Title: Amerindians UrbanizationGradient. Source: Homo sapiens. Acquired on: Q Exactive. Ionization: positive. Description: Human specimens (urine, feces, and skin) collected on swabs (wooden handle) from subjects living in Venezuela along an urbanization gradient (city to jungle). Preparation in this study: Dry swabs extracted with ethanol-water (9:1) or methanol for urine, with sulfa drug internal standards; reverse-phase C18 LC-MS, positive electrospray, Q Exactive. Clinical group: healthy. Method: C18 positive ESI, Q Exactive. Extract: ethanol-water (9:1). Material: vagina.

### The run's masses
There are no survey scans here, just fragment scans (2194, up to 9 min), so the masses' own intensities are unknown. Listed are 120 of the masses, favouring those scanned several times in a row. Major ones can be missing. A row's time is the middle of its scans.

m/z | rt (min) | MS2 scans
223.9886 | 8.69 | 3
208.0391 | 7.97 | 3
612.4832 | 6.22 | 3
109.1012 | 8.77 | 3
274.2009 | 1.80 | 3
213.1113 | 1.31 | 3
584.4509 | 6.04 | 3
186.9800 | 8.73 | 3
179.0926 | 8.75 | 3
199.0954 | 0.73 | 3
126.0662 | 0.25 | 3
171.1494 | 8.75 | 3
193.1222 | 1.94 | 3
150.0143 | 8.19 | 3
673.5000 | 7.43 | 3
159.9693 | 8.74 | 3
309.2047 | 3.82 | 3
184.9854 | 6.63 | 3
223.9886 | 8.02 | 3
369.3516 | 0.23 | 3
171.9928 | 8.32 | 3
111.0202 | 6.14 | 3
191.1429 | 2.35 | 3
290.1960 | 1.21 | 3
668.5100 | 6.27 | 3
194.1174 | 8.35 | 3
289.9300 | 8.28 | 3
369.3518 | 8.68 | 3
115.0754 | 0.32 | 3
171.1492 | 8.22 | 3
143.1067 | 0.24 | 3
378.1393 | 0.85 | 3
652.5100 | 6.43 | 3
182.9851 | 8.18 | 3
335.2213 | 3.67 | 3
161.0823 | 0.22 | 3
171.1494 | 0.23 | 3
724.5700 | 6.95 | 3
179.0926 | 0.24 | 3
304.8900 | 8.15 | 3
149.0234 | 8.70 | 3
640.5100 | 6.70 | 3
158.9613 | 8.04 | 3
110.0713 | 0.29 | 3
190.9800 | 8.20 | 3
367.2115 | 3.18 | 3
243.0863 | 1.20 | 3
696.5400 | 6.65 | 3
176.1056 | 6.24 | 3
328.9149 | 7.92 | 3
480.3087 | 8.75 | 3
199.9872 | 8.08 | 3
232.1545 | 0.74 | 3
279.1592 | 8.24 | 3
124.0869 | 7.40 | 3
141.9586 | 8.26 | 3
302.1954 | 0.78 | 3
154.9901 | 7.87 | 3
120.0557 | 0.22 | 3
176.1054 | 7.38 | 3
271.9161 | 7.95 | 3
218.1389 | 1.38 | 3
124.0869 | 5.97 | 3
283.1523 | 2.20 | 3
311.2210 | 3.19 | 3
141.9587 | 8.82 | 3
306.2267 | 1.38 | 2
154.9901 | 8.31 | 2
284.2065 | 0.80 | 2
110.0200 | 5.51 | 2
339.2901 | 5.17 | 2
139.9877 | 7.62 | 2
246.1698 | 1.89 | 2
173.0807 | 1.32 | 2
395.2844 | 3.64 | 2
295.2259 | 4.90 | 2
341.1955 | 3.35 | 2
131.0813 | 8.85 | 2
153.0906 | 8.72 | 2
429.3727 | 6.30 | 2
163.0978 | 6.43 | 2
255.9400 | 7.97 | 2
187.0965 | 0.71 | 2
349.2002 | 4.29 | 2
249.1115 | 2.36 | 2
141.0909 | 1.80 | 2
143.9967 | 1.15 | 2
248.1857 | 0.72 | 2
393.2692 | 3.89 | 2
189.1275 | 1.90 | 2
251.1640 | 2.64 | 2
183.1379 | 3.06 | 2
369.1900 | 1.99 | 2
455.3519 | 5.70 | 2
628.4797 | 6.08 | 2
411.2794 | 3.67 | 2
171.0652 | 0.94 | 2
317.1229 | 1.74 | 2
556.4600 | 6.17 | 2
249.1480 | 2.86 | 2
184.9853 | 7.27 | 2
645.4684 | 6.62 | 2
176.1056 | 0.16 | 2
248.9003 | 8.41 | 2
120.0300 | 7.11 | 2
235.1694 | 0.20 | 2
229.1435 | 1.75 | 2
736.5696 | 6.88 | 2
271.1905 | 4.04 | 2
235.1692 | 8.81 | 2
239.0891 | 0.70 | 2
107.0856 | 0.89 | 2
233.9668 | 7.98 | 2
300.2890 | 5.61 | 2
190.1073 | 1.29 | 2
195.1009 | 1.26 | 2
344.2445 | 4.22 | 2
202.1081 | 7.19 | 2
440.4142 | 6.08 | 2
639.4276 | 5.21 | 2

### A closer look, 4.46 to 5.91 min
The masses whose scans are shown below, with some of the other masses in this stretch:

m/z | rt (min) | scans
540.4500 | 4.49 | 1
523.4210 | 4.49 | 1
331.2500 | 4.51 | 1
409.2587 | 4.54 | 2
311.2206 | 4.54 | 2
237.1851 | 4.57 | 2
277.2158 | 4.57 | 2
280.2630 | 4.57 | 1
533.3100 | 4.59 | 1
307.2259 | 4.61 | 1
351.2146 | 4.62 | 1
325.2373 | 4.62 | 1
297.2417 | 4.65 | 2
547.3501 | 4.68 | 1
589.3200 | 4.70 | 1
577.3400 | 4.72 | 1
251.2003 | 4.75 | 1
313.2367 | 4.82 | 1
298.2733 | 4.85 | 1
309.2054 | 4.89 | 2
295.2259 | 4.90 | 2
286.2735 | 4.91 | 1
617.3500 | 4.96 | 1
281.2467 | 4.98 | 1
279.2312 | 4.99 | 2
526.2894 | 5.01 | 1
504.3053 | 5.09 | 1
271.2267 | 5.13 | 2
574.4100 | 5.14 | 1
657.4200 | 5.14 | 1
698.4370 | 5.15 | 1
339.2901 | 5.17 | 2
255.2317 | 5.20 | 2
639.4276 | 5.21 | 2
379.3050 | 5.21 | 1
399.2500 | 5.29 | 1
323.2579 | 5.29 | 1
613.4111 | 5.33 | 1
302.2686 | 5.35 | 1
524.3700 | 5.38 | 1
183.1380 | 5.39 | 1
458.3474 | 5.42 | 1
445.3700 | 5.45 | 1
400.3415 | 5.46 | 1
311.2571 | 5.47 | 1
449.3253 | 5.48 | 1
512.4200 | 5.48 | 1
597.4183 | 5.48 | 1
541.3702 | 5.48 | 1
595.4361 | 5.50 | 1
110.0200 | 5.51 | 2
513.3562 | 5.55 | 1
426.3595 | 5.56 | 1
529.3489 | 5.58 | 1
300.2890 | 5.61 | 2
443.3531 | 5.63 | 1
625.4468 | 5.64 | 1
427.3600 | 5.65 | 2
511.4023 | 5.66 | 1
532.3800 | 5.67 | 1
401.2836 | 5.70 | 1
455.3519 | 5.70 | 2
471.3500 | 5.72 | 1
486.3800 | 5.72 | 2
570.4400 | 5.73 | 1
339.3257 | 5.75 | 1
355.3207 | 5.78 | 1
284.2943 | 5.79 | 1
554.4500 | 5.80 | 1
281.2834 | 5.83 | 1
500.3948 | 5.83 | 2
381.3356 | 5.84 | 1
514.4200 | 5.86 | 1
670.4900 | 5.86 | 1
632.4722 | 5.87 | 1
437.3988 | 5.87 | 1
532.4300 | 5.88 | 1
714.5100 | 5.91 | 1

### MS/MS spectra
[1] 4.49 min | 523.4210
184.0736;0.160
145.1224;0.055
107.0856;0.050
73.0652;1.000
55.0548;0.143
Tentative composition C28H59O8+. Another ion of the same compound would help confirm this.
Annotated peaks: m/z 55.0548 C4H7+; m/z 73.0652 C4H9O+; m/z 107.0856 C8H11+; m/z 145.1224 C8H17O2+

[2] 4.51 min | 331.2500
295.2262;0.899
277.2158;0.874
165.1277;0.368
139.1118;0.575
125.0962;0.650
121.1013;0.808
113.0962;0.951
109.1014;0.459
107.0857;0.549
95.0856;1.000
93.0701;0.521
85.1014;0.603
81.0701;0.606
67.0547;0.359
Ion C18H35O5+, likely [M+H]+ of C18H34O5; structure open.
Annotated peaks: m/z 67.0547 C5H7+; m/z 81.0701 C6H9+; m/z 85.1014 C6H13+; m/z 93.0701 C7H9+; m/z 95.0856 C7H11+; m/z 107.0857 C8H11+; m/z 109.1014 C8H13+; m/z 113.0962 C7H13O+; m/z 139.1118 C9H15O+; m/z 165.1277 C11H17O+; m/z 277.2158 C18H29O2+ loss of 3 H2O; m/z 295.2262 C18H31O3+ loss of 2 H2O

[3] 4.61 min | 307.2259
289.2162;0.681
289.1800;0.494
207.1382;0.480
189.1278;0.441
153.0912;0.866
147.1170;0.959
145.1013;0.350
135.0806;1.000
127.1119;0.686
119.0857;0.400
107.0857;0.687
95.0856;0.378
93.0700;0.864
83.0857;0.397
Composition C19H31O3+; not identified further.
Annotated peaks: m/z 83.0857 C6H11+; m/z 93.0700 C7H9+; m/z 95.0856 C7H11+; m/z 107.0857 C8H11+; m/z 119.0857 C9H11+; m/z 127.1119 C8H15O+; m/z 145.1013 C11H13+; m/z 147.1170 C11H15+; m/z 153.0912 C9H13O2+; m/z 189.1278 C13H17O+; m/z 207.1382 C13H19O2+; m/z 289.2162 C19H29O2+ loss of H2O

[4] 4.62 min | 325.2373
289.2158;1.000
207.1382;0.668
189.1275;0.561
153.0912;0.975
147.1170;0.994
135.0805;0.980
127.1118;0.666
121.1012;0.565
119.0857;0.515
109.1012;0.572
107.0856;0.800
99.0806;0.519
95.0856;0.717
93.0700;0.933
Ion C19H33O4+, likely [M+H]+ of C19H32O4; structure open.
Annotated peaks: m/z 93.0700 C7H9+; m/z 95.0856 C7H11+; m/z 99.0806 C6H11O+; m/z 107.0856 C8H11+; m/z 109.1012 C8H13+; m/z 119.0857 C9H11+; m/z 127.1118 C8H15O+; m/z 147.1170 C11H15+; m/z 153.0912 C9H13O2+; m/z 207.1382 C13H19O2+; m/z 289.2158 C19H29O2+ loss of 2 H2O

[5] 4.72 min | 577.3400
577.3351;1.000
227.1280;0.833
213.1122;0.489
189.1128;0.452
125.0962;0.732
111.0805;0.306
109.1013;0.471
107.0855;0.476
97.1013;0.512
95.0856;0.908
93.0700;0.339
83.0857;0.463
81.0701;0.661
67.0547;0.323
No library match. Formula candidates: C32H49O9+, score 0.17; C29H53O9S+, score 0.13. Fragments with one fitting formula: 109.1013 C8H13+, 107.0855 C8H11+, 97.1013 C7H13+, 95.0856 C7H11+, 93.0700 C7H9+, 83.0857 C6H11+, 81.0701 C6H9+, 67.0547 C5H7+.

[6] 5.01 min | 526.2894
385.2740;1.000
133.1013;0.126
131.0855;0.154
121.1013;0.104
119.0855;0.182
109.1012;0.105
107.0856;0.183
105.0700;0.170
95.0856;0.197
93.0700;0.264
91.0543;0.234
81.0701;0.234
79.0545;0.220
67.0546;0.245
Tentative: LPE 22:6 (C27H44NO7P, [M+H]+).
Annotated peaks: m/z 91.0543 C7H7+; m/z 93.0700 C7H9+; m/z 95.0856 C7H11+; m/z 105.0700 C8H9+; m/z 107.0856 C8H11+; m/z 109.1012 C8H13+; m/z 119.0855 C9H11+; m/z 131.0855 C10H11+; m/z 385.2740 C25H37O3+

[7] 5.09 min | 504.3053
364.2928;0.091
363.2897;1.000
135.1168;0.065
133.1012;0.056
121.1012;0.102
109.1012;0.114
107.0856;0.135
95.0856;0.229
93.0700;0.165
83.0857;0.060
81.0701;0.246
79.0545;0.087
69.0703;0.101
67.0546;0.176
Composition C25H47NO7P+; not identified further. Likely class: Glycerophospholipids.
Annotated peaks: m/z 67.0546 C5H7+; m/z 69.0703 C5H9+; m/z 79.0545 C6H7+; m/z 81.0701 C6H9+; m/z 83.0857 C6H11+; m/z 93.0700 C7H9+; m/z 95.0856 C7H11+; m/z 107.0856 C8H11+; m/z 109.1012 C8H13+; m/z 363.2897 C23H39O3+

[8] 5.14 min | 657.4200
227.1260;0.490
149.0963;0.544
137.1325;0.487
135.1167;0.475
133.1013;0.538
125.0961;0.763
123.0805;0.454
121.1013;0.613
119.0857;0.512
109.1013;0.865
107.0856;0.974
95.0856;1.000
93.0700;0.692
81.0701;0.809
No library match. Formula candidates: C35H61O11+, score 0.57. The first would be C35H60O11 as [M+H]+. If C35H61O11+: assigned ions: 137.1325 C10H17+, 119.0857 C9H11+, 109.1013 C8H13+, 107.0856 C8H11+, 95.0856 C7H11+, 93.0700 C7H9+, 81.0701 C6H9+.

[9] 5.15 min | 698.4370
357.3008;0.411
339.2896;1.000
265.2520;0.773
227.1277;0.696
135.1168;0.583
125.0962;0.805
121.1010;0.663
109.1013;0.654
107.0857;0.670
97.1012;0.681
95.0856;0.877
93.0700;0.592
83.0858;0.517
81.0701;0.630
Tentative composition C30H68NO14S+. Another ion of the same compound would help confirm this.
Annotated peaks: m/z 81.0701 C6H9+; m/z 83.0858 C6H11+; m/z 93.0700 C7H9+; m/z 95.0856 C7H11+; m/z 97.1012 C7H13+; m/z 107.0857 C8H11+; m/z 109.1013 C8H13+; m/z 227.1277 C12H19O4+; m/z 265.2520 C18H33O+; m/z 339.2896 C21H39O3+; m/z 357.3008 C21H41O4+

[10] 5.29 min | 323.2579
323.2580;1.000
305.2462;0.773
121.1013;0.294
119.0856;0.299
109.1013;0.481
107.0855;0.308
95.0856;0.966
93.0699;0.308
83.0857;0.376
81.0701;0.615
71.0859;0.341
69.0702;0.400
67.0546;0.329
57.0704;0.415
Composition C20H35O3+; not identified further.
Annotated peaks: m/z 57.0704 C4H9+; m/z 67.0546 C5H7+; m/z 69.0702 C5H9+; m/z 71.0859 C5H11+; m/z 81.0701 C6H9+; m/z 83.0857 C6H11+; m/z 93.0699 C7H9+; m/z 95.0856 C7H11+; m/z 107.0855 C8H11+; m/z 109.1013 C8H13+; m/z 119.0856 C9H11+; m/z 305.2462 C20H33O2+ loss of H2O; m/z 323.2580 C20H35O3+ (precursor)

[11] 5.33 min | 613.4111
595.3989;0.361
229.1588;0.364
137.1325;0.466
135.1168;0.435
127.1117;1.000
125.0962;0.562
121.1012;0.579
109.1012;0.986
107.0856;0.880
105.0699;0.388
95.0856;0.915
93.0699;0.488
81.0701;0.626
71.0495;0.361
Composition C37H57O7+; not identified further.
Annotated peaks: m/z 71.0495 C4H7O+; m/z 81.0701 C6H9+; m/z 93.0699 C7H9+; m/z 95.0856 C7H11+; m/z 105.0699 C8H9+; m/z 107.0856 C8H11+; m/z 109.1012 C8H13+; m/z 127.1117 C8H15O+; m/z 137.1325 C10H17+; m/z 229.1588 C16H21O+; m/z 595.3989 C37H55O6+ loss of H2O

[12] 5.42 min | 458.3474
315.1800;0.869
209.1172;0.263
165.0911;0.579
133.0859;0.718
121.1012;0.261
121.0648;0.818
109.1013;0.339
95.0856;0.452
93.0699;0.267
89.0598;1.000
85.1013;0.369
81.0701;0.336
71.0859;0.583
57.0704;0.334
Composition C25H48NO6+; not identified further.
Annotated peaks: m/z 57.0704 C4H9+; m/z 71.0859 C5H11+; m/z 81.0701 C6H9+; m/z 85.1013 C6H13+; m/z 93.0699 C7H9+; m/z 95.0856 C7H11+; m/z 109.1013 C8H13+; m/z 121.0648 C8H9O+; m/z 165.0911 C10H13O2+; m/z 209.1172 C12H17O3+; m/z 315.1800 C16H27O6+

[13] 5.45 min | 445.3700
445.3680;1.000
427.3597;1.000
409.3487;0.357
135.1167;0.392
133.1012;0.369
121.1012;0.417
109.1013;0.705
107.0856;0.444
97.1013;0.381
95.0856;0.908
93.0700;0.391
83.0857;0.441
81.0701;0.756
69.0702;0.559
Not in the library, but it fragments like Ergosterol peroxide (CC(C)C(C)C=CC(C)C1CCC2C1(C)CCC1C23C=CC2(CC(O)CCC12C)OO3) offset by +16.0313 = +CH4. Ion C29H49O3+, neutral C29H48O3. The formula is firmer than the structure.
Annotated peaks: m/z 69.0702 C5H9+; m/z 81.0701 C6H9+; m/z 83.0857 C6H11+; m/z 93.0700 C7H9+; m/z 95.0856 C7H11+; m/z 97.1013 C7H13+; m/z 107.0856 C8H11+; m/z 109.1013 C8H13+; m/z 409.3487 C29H45O+ loss of 2 H2O; m/z 427.3597 C29H47O2+ loss of H2O; m/z 445.3680 C29H49O3+ (precursor)

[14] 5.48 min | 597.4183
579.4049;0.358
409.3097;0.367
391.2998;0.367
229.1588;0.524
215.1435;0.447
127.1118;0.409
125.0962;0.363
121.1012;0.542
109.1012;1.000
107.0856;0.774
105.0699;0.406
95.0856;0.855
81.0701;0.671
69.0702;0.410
C37H57O6+ fits the precursor's mass; [M+H]+ of C37H56O6. Structure not assigned.
Annotated peaks: m/z 69.0702 C5H9+; m/z 81.0701 C6H9+; m/z 95.0856 C7H11+; m/z 105.0699 C8H9+; m/z 107.0856 C8H11+; m/z 109.1012 C8H13+; m/z 127.1118 C8H15O+; m/z 215.1435 C15H19O+; m/z 229.1588 C16H21O+; m/z 391.2998 C28H39O+; m/z 409.3097 C28H41O2+; m/z 579.4049 C37H55O5+ loss of H2O

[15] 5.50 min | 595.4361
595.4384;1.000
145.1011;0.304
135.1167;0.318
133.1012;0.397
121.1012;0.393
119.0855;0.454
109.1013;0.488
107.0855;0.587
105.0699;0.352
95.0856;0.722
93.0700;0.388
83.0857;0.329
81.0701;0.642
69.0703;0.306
Precursor ion composition C38H59O5+; no structure assigned.
Annotated peaks: m/z 69.0703 C5H9+; m/z 81.0701 C6H9+; m/z 83.0857 C6H11+; m/z 93.0700 C7H9+; m/z 95.0856 C7H11+; m/z 105.0699 C8H9+; m/z 107.0855 C8H11+; m/z 109.1013 C8H13+; m/z 119.0855 C9H11+; m/z 145.1011 C11H13+; m/z 595.4384 C38H59O5+ (precursor)

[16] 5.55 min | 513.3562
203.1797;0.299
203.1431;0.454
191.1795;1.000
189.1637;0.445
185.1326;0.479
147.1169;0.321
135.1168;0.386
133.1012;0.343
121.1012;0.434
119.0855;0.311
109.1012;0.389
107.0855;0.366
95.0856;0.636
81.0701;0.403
Level 4: C32H49O5+.
Annotated peaks: m/z 81.0701 C6H9+; m/z 95.0856 C7H11+; m/z 107.0855 C8H11+; m/z 109.1012 C8H13+; m/z 119.0855 C9H11+; m/z 147.1169 C11H15+; m/z 185.1326 C14H17+; m/z 189.1637 C14H21+; m/z 191.1795 C14H23+; m/z 203.1431 C14H19O+; m/z 203.1797 C15H23+

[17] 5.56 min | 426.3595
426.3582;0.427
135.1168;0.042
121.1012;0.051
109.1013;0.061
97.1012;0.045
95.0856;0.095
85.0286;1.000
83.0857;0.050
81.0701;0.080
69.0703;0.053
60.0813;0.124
Level 3: CAR 18:1 | C25H47NO4 | [M+H]+.
Annotated peaks: m/z 60.0813 C3H10N+; m/z 69.0703 C5H9+; m/z 81.0701 C6H9+; m/z 83.0857 C6H11+; m/z 85.0286 C4H5O2+; m/z 95.0856 C7H11+; m/z 97.1012 C7H13+; m/z 109.1013 C8H13+; m/z 426.3582 C25H48NO4+ (precursor)

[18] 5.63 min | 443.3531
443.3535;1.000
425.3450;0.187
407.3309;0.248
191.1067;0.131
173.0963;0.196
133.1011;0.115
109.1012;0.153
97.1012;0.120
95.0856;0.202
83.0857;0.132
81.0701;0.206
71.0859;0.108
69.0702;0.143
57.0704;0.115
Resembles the [M+H-H2O]+ spectrum of cholestan-6-oxo-3,5-diol (LMST01010126) (CC(C)CCCC(C)C1CCC2C3CC(=O)C4(O)CC(O)CCC4(C)C3CCC12C, m/z 401.3414); the precursor differs by +C2H2O. That gives C29H47O3+. Treat the relationship as a lead only.
Annotated peaks: m/z 57.0704 C4H9+; m/z 69.0702 C5H9+; m/z 71.0859 C5H11+; m/z 81.0701 C6H9+; m/z 83.0857 C6H11+; m/z 95.0856 C7H11+; m/z 97.1012 C7H13+; m/z 109.1012 C8H13+; m/z 173.0963 C12H13O+; m/z 407.3309 C29H43O+ loss of 2 H2O; m/z 443.3535 C29H47O3+ (precursor)

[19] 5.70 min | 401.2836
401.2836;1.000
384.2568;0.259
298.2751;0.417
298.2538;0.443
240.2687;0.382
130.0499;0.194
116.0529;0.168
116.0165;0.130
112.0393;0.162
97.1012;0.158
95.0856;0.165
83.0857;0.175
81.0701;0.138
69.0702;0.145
Ion C21H41N2O3S+, likely [M+H]+ of C21H40N2O3S; structure open.
Annotated peaks: m/z 69.0702 C5H9+; m/z 81.0701 C6H9+; m/z 83.0857 C6H11+; m/z 95.0856 C7H11+; m/z 97.1012 C7H13+; m/z 112.0393 C5H6NO2+; m/z 116.0165 C4H6NOS+; m/z 116.0529 C5H10NS+; m/z 130.0499 C5H8NO3+; m/z 240.2687 C16H34N+; m/z 298.2538 C21H32N+; m/z 298.2751 C18H36NO2+; m/z 384.2568 C21H38NO3S+ loss of NH3; m/z 401.2836 C21H41N2O3S+ (precursor)
Possible structures for C21H40N2O3S [M+H]+ (probability): CCCCCCCCCCCCCCCC1NC(C(=O)NCC(=O)O)CS1 (in silico) (0.19); none of these (0.81)

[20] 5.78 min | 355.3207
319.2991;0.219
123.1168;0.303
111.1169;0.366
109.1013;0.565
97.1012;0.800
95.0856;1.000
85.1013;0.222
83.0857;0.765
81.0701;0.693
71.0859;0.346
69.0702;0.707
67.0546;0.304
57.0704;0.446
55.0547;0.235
Level 3: related to FA 22:1, with +O (+15.9949 Da). Formula C22H42O3, [M+H]+. Suggests an extra oxygen (hydroxylated or oxidized form). The link is tentative.
Annotated peaks: m/z 55.0547 C4H7+; m/z 57.0704 C4H9+; m/z 67.0546 C5H7+; m/z 69.0702 C5H9+; m/z 71.0859 C5H11+; m/z 81.0701 C6H9+; m/z 83.0857 C6H11+; m/z 85.1013 C6H13+; m/z 95.0856 C7H11+; m/z 97.1012 C7H13+; m/z 109.1013 C8H13+; m/z 111.1169 C8H15+; m/z 123.1168 C9H15+; m/z 319.2991 C22H39O+ loss of 2 H2O

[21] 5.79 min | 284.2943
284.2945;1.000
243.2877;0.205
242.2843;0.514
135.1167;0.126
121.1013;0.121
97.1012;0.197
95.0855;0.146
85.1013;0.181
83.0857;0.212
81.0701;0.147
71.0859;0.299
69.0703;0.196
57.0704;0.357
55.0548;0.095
Ion C18H38NO+, likely [M+H]+ of C18H37NO; structure open.
Annotated peaks: m/z 55.0548 C4H7+; m/z 57.0704 C4H9+; m/z 69.0703 C5H9+; m/z 71.0859 C5H11+; m/z 81.0701 C6H9+; m/z 83.0857 C6H11+; m/z 85.1013 C6H13+; m/z 95.0855 C7H11+; m/z 97.1012 C7H13+; m/z 242.2843 C16H36N+ loss of C2H2O; m/z 284.2945 C18H38NO+ (precursor)

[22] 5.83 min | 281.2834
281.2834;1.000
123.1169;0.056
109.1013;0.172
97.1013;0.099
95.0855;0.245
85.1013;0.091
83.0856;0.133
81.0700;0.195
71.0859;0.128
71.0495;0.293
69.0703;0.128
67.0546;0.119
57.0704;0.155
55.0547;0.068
Composition C19H37O+; not identified further.
Annotated peaks: m/z 55.0547 C4H7+; m/z 57.0704 C4H9+; m/z 67.0546 C5H7+; m/z 69.0703 C5H9+; m/z 71.0495 C4H7O+; m/z 71.0859 C5H11+; m/z 81.0700 C6H9+; m/z 83.0856 C6H11+; m/z 85.1013 C6H13+; m/z 95.0855 C7H11+; m/z 97.1013 C7H13+; m/z 109.1013 C8H13+; m/z 123.1169 C9H15+; m/z 281.2834 C19H37O+ (precursor)

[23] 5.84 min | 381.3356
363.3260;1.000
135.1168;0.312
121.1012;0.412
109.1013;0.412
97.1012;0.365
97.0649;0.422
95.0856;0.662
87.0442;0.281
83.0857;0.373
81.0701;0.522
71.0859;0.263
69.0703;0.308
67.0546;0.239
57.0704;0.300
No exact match. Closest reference: FA 18:2;O ([M+H]+ 297.2424), shifted by +84.0939 (+C6H12). Ion C24H45O3+, neutral C24H44O3. Most simply C6H12 more (longer chain), position undetermined. Treat the relationship as a lead only.
Annotated peaks: m/z 57.0704 C4H9+; m/z 67.0546 C5H7+; m/z 69.0703 C5H9+; m/z 71.0859 C5H11+; m/z 81.0701 C6H9+; m/z 83.0857 C6H11+; m/z 95.0856 C7H11+; m/z 97.0649 C6H9O+; m/z 97.1012 C7H13+; m/z 109.1013 C8H13+; m/z 363.3260 C24H43O2+ loss of H2O

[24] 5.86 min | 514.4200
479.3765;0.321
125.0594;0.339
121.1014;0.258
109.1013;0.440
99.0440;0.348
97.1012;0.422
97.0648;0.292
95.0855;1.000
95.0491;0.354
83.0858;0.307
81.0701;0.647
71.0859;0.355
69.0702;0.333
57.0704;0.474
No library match. No confident formula. Fragments with one fitting formula: 109.1013 C8H13+, 97.1012 C7H13+, 95.0855 C7H11+, 83.0858 C6H11+, 81.0701 C6H9+, 71.0859 C5H11+, 69.0702 C5H9+, 57.0704 C4H9+.

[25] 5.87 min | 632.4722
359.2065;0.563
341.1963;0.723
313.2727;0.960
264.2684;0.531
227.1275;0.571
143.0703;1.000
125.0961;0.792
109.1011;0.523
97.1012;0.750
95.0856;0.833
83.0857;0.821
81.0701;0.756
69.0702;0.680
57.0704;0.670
Composition C34H66NO9+; not identified further.
Annotated peaks: m/z 57.0704 C4H9+; m/z 69.0702 C5H9+; m/z 81.0701 C6H9+; m/z 83.0857 C6H11+; m/z 95.0856 C7H11+; m/z 97.1012 C7H13+; m/z 109.1011 C8H13+; m/z 143.0703 C7H11O3+; m/z 227.1275 C12H19O4+; m/z 264.2684 C18H34N+; m/z 313.2727 C19H37O3+; m/z 341.1963 C18H29O6+; m/z 359.2065 C18H31O7+

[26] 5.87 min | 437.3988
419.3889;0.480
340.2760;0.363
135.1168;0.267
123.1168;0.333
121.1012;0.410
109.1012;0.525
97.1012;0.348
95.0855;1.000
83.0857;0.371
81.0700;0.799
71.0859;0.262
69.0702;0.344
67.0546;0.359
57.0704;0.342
Composition C28H53O3+; not identified further.
Annotated peaks: m/z 57.0704 C4H9+; m/z 67.0546 C5H7+; m/z 69.0702 C5H9+; m/z 71.0859 C5H11+; m/z 81.0700 C6H9+; m/z 83.0857 C6H11+; m/z 95.0855 C7H11+; m/z 97.1012 C7H13+; m/z 109.1012 C8H13+; m/z 123.1168 C9H15+; m/z 419.3889 C28H51O2+ loss of H2O

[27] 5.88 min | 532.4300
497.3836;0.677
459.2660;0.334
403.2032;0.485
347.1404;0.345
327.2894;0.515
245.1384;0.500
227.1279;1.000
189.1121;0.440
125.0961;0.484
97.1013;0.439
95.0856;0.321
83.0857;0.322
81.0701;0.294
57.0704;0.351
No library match. No confident formula. Fragments with one fitting formula: 97.1013 C7H13+, 95.0856 C7H11+, 83.0857 C6H11+, 81.0701 C6H9+, 57.0704 C4H9+.

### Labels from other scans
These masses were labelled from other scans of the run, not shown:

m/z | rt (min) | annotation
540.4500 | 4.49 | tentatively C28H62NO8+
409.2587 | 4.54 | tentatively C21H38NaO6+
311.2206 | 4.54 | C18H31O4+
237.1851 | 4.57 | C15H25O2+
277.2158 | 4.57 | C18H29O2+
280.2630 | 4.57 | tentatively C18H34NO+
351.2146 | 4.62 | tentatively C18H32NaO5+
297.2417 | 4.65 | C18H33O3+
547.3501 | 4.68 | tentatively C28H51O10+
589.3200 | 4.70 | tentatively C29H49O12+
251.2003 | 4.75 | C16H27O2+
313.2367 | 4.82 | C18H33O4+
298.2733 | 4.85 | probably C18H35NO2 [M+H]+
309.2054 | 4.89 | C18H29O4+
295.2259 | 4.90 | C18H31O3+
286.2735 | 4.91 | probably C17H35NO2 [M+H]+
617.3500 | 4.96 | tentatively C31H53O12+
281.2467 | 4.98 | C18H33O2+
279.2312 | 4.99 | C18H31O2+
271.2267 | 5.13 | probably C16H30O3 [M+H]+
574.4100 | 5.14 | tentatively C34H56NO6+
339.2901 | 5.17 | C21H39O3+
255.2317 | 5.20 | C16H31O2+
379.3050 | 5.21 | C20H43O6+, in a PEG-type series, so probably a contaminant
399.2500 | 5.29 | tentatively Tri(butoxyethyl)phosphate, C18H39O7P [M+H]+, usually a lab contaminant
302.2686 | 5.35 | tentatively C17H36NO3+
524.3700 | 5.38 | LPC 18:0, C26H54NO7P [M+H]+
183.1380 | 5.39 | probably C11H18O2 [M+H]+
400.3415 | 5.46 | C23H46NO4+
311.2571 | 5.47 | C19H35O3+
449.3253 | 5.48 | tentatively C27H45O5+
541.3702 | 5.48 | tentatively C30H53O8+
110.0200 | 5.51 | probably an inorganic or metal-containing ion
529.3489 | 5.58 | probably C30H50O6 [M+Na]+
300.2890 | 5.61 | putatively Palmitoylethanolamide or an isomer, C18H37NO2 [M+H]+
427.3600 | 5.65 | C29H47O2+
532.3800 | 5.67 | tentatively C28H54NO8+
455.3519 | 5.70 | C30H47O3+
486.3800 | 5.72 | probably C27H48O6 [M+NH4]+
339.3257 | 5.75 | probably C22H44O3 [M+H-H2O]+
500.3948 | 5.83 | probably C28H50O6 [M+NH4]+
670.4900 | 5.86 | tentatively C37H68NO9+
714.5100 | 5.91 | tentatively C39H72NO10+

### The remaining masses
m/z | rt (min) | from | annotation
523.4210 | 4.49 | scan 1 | tentatively C28H59O8+
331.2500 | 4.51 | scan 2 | probably C18H34O5 [M+H]+
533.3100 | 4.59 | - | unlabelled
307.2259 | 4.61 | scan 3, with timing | probably [M+H-H2O]+ of the molecule that gives 325.2373 (C19H32O4)
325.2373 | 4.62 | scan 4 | probably C19H32O4 [M+H]+
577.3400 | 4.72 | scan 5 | unlabelled
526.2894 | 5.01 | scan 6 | tentatively LPE 22:6 or an isomer, C27H44NO7P [M+H]+
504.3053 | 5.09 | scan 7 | C25H47NO7P+
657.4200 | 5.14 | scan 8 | unlabelled
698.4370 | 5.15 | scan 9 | tentatively C30H68NO14S+
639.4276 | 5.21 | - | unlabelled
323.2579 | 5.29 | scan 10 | C20H35O3+
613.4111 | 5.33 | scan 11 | C37H57O7+
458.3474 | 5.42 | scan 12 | C25H48NO6+
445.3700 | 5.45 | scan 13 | C29H49O3+
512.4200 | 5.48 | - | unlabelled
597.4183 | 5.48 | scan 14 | probably C37H56O6 [M+H]+
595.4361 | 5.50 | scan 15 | C38H59O5+
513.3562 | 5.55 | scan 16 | C32H49O5+
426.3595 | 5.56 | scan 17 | CAR 18:1, C25H47NO4 [M+H]+
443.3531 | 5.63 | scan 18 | C29H47O3+
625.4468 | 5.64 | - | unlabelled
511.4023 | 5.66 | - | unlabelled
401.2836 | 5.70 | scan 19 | probably C21H40N2O3S [M+H]+
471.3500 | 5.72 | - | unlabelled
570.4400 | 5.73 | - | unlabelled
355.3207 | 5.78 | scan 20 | probably C22H42O3 [M+H]+
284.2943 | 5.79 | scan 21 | probably C18H37NO [M+H]+
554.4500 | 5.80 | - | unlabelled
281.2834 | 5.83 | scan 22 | C19H37O+
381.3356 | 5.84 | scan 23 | probably C24H44O3 [M+H]+
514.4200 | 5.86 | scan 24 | unlabelled
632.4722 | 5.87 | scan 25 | C34H66NO9+
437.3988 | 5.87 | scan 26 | C28H53O3+
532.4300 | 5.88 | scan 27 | unlabelled

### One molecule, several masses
- At 4.62 min, 2 masses probably come from one molecule, C19H32O4: 325.2373 [M+H]+ and 307.2259 [M+H-H2O]+.